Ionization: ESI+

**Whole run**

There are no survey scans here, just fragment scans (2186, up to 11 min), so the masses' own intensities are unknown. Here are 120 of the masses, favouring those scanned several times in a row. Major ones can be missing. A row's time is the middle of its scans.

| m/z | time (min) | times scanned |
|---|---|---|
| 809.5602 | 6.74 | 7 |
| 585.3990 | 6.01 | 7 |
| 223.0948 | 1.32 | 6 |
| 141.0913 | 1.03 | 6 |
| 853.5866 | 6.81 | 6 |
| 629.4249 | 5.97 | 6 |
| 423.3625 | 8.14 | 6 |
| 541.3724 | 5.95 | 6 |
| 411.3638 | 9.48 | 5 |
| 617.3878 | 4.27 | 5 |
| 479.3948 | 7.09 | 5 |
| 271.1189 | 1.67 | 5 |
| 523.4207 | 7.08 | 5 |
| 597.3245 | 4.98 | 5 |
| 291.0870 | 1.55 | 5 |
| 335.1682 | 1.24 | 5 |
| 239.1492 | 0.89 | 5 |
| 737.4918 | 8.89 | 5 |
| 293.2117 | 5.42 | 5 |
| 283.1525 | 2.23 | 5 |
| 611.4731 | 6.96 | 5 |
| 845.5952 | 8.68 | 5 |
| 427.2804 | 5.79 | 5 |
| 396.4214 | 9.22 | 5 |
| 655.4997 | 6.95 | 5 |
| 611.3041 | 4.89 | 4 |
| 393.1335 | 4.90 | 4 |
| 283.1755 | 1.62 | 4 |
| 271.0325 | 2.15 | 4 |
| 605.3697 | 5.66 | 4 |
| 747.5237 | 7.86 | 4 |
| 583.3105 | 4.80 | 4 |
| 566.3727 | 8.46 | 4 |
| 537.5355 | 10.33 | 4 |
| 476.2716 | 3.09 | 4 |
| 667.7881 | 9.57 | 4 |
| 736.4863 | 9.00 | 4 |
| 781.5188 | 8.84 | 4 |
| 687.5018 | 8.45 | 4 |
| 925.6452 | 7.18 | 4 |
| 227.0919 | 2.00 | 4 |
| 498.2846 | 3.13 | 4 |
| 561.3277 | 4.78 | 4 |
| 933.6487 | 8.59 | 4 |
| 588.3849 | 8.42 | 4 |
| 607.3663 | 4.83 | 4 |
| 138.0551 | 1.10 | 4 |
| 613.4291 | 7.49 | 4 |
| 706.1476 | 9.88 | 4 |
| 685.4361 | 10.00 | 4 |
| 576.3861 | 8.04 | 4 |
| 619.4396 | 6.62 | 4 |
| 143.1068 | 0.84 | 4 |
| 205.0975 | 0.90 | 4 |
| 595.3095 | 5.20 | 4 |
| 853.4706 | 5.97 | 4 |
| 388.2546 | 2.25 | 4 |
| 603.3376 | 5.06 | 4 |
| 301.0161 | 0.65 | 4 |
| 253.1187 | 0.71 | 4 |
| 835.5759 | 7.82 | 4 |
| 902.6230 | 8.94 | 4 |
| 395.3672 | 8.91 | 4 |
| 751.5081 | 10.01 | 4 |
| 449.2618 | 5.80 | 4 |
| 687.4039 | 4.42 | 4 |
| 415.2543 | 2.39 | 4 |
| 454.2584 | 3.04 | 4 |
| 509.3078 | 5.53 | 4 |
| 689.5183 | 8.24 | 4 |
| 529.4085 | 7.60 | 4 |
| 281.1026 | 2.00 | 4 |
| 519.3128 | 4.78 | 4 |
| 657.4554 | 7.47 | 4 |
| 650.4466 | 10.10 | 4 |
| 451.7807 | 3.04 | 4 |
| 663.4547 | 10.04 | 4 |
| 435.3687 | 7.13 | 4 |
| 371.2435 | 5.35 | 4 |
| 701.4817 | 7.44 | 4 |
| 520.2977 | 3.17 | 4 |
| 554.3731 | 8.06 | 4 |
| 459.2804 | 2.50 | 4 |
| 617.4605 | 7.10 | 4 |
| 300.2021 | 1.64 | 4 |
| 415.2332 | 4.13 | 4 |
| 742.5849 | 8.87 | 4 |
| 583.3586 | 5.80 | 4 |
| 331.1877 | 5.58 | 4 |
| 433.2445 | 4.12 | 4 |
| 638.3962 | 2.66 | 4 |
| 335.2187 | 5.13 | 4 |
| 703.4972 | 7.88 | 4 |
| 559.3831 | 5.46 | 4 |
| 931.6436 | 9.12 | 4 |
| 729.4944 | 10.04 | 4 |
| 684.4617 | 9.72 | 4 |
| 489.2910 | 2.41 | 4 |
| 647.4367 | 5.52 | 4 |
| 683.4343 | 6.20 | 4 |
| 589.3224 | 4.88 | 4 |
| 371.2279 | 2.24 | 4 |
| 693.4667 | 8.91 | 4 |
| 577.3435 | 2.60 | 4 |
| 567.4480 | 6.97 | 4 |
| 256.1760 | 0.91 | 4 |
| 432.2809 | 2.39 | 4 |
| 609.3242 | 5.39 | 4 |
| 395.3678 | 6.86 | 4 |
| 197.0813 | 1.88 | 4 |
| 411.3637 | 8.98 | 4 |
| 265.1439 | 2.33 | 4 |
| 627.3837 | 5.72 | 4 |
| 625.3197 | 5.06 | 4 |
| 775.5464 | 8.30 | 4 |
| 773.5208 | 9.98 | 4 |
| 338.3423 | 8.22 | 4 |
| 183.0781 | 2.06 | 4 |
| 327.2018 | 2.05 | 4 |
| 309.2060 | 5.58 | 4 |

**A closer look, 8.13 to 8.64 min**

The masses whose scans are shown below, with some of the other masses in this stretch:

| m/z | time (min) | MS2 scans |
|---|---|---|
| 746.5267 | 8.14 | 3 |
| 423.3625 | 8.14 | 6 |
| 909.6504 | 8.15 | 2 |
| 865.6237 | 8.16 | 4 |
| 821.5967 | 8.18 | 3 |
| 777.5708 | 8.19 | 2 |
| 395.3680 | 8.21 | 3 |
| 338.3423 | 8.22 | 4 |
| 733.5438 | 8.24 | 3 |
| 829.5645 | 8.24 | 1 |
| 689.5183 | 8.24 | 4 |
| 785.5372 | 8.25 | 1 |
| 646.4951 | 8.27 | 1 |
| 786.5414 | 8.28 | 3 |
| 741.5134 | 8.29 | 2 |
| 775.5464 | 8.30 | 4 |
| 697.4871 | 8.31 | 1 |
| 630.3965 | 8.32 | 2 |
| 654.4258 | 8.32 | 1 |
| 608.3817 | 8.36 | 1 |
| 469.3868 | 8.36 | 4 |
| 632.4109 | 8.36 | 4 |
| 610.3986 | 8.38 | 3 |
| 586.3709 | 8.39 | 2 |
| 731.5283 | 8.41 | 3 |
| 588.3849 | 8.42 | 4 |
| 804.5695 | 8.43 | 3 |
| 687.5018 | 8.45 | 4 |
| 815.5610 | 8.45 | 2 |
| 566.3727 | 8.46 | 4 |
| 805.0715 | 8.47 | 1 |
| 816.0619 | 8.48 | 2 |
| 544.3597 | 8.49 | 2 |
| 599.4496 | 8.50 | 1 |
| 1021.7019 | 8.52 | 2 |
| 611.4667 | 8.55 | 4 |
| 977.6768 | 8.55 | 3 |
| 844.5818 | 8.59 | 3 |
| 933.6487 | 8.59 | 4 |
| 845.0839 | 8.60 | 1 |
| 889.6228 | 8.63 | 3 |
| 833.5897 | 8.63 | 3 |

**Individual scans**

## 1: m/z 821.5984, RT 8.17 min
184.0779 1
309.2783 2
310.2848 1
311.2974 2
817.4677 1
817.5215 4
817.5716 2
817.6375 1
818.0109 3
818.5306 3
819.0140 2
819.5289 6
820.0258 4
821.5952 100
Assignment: Tentative composition C42H86NaO13+. Another ion of the same compound would help confirm this.

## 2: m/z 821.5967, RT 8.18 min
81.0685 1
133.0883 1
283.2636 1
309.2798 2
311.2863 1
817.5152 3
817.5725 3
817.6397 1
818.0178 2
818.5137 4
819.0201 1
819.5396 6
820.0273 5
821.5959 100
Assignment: Tentative composition C42H86NaO13+. Another ion of the same compound would help confirm this.

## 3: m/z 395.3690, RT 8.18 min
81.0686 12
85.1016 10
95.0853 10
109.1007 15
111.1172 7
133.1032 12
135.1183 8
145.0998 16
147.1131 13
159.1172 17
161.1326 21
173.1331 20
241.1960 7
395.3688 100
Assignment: Tentative composition C29H47+. This scan alone may not settle the call.

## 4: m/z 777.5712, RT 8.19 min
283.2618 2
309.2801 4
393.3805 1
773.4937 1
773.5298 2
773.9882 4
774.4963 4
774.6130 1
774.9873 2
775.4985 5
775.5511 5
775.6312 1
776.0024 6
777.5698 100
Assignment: Ion formula C40H82NaO12+; adduct and structure open. Another ion of the same compound would help confirm this.

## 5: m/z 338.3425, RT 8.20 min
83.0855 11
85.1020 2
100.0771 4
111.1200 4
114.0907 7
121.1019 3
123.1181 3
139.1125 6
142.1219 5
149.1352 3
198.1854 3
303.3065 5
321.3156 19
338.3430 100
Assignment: Probably FA 22:1 amide, C22H43NO, as [M+H]+.
Annotated peaks:
338.3430 C22H44NO+ precursor
321.3156 C22H41O+ (loss of NH3)
198.1854 C12H24NO+ (loss of C10H20)
142.1219 C8H16NO+ (loss of C14H28)
139.1125 C9H15O+ (loss of C13H29N)
121.1019 C9H13+
114.0907 C6H12NO+
85.1020 C6H13+
83.0855 C6H11+

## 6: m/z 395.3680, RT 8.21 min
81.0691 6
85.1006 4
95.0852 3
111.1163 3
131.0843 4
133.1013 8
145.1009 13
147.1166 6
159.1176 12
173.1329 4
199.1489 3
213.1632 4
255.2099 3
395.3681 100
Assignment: Tentative composition C29H47+.
Annotated peaks:
395.3681 C29H47+ precursor
213.1632 C16H21+ (loss of C13H26)
199.1489 C15H19+ (loss of C14H28)
173.1329 C13H17+
159.1176 C12H15+
147.1166 C11H15+
145.1009 C11H13+
111.1163 C8H15+
95.0852 C7H11+
85.1006 C6H13+
81.0691 C6H9+
Structure candidates, most likely first:
Ikshusterol, CCC(CCC(C)C1CCC2C3C(O)C=C4CC(O)CCC4(C)C3CCC12C)C(C)C as [M+H-2H2O]+ (19%)
Stigmast-4-ene-3,6-diol, CCC(CCC(C)C1CCC2C3CC(O)C4=CC(O)CCC4(C)C3CCC12C)C(C)C as [M+H-2H2O]+ (4%)
CCC(CCC(C)C1CCC2C3C=CC4=CC=CCC4(C)C3CCC12C)C(C)C as [M+H]+ (4%)
other (73%)

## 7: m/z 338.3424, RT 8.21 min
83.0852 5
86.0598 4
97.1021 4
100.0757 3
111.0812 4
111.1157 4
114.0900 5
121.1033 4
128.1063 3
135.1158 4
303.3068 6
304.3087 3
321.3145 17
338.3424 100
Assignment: Likely formula C22H43NO ([M+H]+, ion C22H44NO+).

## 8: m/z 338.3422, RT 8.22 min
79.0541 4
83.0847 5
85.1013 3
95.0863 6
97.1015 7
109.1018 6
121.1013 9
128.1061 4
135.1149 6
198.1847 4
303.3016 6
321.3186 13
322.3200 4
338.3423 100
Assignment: Ion formula C22H44NO+; adduct and structure open.

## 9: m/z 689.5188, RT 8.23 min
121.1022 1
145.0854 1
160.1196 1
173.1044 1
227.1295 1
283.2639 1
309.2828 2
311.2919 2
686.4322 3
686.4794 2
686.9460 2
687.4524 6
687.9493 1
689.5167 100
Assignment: Tentative composition C36H74NaO10+. Another ion of the same compound would help confirm this.

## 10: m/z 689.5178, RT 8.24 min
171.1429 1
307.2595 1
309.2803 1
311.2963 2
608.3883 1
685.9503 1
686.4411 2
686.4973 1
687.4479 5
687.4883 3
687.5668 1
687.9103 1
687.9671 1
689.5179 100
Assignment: Tentative composition C36H74NaO10+. Another ion of the same compound would help confirm this.

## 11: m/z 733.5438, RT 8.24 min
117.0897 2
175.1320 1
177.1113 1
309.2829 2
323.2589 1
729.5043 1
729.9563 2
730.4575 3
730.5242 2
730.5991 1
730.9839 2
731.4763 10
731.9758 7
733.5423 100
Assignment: Tentative composition C38H78NaO11+. Another ion of the same compound would help confirm this.

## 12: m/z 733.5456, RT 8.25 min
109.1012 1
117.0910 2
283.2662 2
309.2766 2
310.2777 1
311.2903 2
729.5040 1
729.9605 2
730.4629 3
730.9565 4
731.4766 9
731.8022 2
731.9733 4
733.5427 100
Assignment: Tentative composition C38H78NaO11+. Another ion of the same compound would help confirm this.

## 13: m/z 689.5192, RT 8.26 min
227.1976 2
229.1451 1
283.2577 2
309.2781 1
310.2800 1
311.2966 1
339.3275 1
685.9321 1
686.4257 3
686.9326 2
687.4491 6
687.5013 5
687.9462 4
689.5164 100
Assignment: Ion formula C36H74NaO10+; adduct and structure open. Another ion of the same compound would help confirm this.

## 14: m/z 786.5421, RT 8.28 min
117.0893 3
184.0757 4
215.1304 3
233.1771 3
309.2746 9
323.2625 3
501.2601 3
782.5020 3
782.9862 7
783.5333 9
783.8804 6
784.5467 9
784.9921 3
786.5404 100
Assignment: Tentative composition C46H77NO7P+. This scan alone may not settle the call.

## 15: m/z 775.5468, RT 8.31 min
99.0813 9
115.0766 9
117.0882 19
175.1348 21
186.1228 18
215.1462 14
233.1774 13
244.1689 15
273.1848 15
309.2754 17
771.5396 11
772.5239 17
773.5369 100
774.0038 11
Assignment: Small ions: 99.0813 C6H11O+. No formula scored well. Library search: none.

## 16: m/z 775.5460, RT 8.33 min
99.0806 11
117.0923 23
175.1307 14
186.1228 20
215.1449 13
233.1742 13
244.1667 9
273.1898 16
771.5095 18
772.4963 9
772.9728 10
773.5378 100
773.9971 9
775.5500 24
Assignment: Small ions: 99.0806 C6H11O+. No formula scored well. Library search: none.

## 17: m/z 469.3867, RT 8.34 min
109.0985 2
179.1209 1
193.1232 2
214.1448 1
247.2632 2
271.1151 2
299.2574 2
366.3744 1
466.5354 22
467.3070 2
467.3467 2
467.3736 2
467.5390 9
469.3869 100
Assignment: Tentative composition C26H54NaO5+. Another ion of the same compound would help confirm this.

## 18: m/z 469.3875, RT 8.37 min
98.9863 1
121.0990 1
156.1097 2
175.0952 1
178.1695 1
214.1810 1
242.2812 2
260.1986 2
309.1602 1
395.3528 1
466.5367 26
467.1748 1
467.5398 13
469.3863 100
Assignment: Tentative composition C26H54NaO5+. Another ion of the same compound would help confirm this.

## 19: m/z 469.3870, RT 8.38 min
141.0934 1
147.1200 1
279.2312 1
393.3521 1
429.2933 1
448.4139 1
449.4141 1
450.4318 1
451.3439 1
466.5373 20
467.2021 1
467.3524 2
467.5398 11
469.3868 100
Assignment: Tentative composition C26H54NaO5+. Another ion of the same compound would help confirm this.

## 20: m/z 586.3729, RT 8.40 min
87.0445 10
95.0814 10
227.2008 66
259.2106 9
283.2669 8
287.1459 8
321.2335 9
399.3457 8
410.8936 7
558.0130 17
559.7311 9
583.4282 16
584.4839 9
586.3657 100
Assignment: Small ions: 87.0445 C4H7O2+. No formula scored well. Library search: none.

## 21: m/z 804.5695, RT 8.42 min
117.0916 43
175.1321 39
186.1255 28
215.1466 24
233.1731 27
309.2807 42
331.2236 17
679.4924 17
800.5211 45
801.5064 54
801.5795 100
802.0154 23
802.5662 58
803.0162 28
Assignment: Small ions: 117.0916 C6H13O2+. No formula scored well. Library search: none.

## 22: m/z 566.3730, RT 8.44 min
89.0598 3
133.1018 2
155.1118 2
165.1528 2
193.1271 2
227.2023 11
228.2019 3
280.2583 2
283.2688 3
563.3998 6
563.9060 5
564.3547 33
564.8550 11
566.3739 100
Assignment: Small ions: 89.0598 C4H9O2+. No formula scored well. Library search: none.

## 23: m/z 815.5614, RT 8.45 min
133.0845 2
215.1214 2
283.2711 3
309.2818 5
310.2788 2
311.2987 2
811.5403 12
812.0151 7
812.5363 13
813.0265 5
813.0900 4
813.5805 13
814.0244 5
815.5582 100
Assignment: Tentative composition C42H82NNaO10P+. What was isolated is the M+1 isotope of that ion.

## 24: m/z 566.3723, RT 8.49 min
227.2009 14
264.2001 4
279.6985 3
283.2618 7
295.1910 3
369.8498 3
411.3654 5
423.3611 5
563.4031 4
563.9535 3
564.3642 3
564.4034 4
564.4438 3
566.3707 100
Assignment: No formula scored well. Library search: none.

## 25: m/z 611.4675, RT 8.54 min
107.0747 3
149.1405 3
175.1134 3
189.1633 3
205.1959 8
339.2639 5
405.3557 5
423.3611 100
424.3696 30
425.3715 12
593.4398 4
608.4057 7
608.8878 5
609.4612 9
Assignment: Likely formula C39H62O5 ([M+H]+, ion C39H63O5+). Class: Prenol lipids. This scan alone may not settle the call.
Annotated peaks:
424.3696 C30H48O+•
423.3611 C30H47O+ (loss of C9H16O4)
205.1959 C15H25+

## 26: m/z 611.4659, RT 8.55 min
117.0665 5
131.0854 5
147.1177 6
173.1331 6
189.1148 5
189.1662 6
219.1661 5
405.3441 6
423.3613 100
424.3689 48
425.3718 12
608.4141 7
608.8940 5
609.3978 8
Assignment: Tentative composition C39H63O5+.
Annotated peaks:
424.3689 C30H48O+•
423.3613 C30H47O+ (loss of C9H16O4)
173.1331 C13H17+
147.1177 C11H15+
131.0854 C10H11+

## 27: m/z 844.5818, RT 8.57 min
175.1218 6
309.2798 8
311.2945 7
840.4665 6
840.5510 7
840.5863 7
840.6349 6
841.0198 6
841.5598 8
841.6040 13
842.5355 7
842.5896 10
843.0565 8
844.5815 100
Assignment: Tentative composition C47H84NNaO8P+. Another ion of the same compound would help confirm this.

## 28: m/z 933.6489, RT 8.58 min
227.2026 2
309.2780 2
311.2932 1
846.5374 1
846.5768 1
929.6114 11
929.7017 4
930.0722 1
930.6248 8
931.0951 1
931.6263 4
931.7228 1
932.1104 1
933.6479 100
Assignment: Tentative composition C48H94NaO15+. Another ion of the same compound would help confirm this.

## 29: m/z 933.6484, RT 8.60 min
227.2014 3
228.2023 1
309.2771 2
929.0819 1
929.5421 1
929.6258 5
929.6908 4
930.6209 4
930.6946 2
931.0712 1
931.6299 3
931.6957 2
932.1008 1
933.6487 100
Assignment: Tentative composition C48H94NaO15+. Another ion of the same compound would help confirm this.

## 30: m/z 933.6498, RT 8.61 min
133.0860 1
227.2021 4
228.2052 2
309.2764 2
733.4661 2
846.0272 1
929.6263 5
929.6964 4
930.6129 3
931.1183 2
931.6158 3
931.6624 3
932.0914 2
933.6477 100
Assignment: Tentative composition C48H94NaO15+. Another ion of the same compound would help confirm this.

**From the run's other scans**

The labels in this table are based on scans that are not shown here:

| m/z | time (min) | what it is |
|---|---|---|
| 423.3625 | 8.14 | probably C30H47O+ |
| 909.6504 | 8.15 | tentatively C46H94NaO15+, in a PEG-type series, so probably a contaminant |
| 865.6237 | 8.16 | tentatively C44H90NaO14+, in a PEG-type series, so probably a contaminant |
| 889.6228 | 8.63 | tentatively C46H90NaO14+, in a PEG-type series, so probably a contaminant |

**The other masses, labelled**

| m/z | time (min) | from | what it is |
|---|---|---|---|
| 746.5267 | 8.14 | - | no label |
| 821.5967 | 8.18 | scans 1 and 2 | tentatively C42H86NaO13+, in a PEG-type series, so probably a contaminant |
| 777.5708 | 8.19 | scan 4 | probably C40H82NaO12+, in a PEG-type series, so probably a contaminant |
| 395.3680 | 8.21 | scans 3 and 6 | tentatively C29H47+ |
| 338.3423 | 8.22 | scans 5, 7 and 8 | likely FA 22:1 amide, C22H43NO [M+H]+, usually a lab contaminant |
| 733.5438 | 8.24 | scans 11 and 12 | tentatively C38H78NaO11+, in a PEG-type series, so probably a contaminant |
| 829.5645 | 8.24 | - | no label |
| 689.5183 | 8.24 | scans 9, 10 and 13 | tentatively C36H74NaO10+, in a PEG-type series, so probably a contaminant |
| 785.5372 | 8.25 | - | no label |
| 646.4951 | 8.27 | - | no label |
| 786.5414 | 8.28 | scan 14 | tentatively C46H77NO7P+ |
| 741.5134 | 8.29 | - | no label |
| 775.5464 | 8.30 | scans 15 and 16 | no label |
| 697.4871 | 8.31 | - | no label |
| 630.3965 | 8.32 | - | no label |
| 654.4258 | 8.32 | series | likely a PEG-type polymer or detergent, one of a series 44.026 Da apart in neutral mass |
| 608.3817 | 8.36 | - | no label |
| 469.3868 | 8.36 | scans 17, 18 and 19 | tentatively C26H54NaO5+ |
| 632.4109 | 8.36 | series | likely a PEG-type polymer or detergent, one of a series 44.026 Da apart in neutral mass |
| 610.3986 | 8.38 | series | likely a PEG-type polymer or detergent, one of a series 44.026 Da apart in neutral mass |
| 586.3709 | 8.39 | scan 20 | no label |
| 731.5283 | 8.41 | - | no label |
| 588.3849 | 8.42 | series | likely a PEG-type polymer or detergent, one of a series 44.026 Da apart in neutral mass |
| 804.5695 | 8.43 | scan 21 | no label |
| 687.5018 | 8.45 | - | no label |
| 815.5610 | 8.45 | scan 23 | perhaps an isotope peak of C42H82NNaO10P+ |
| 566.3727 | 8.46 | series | likely a PEG-type polymer or detergent, one of a series 44.026 Da apart in neutral mass |
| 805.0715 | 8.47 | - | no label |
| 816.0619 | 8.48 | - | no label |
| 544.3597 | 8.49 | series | likely a PEG-type polymer or detergent, one of a series 44.026 Da apart in neutral mass |
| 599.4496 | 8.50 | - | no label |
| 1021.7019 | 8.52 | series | likely a PEG-type polymer or detergent, one of a series 44.026 Da apart in neutral mass |
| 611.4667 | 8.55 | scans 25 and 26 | probably C39H62O5 [M+H]+ |
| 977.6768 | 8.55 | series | likely a PEG-type polymer or detergent, one of a series 44.026 Da apart in neutral mass |
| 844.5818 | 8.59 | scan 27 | tentatively C47H84NNaO8P+ |
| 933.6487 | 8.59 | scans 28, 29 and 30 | tentatively C48H94NaO15+, in a PEG-type series, so probably a contaminant |
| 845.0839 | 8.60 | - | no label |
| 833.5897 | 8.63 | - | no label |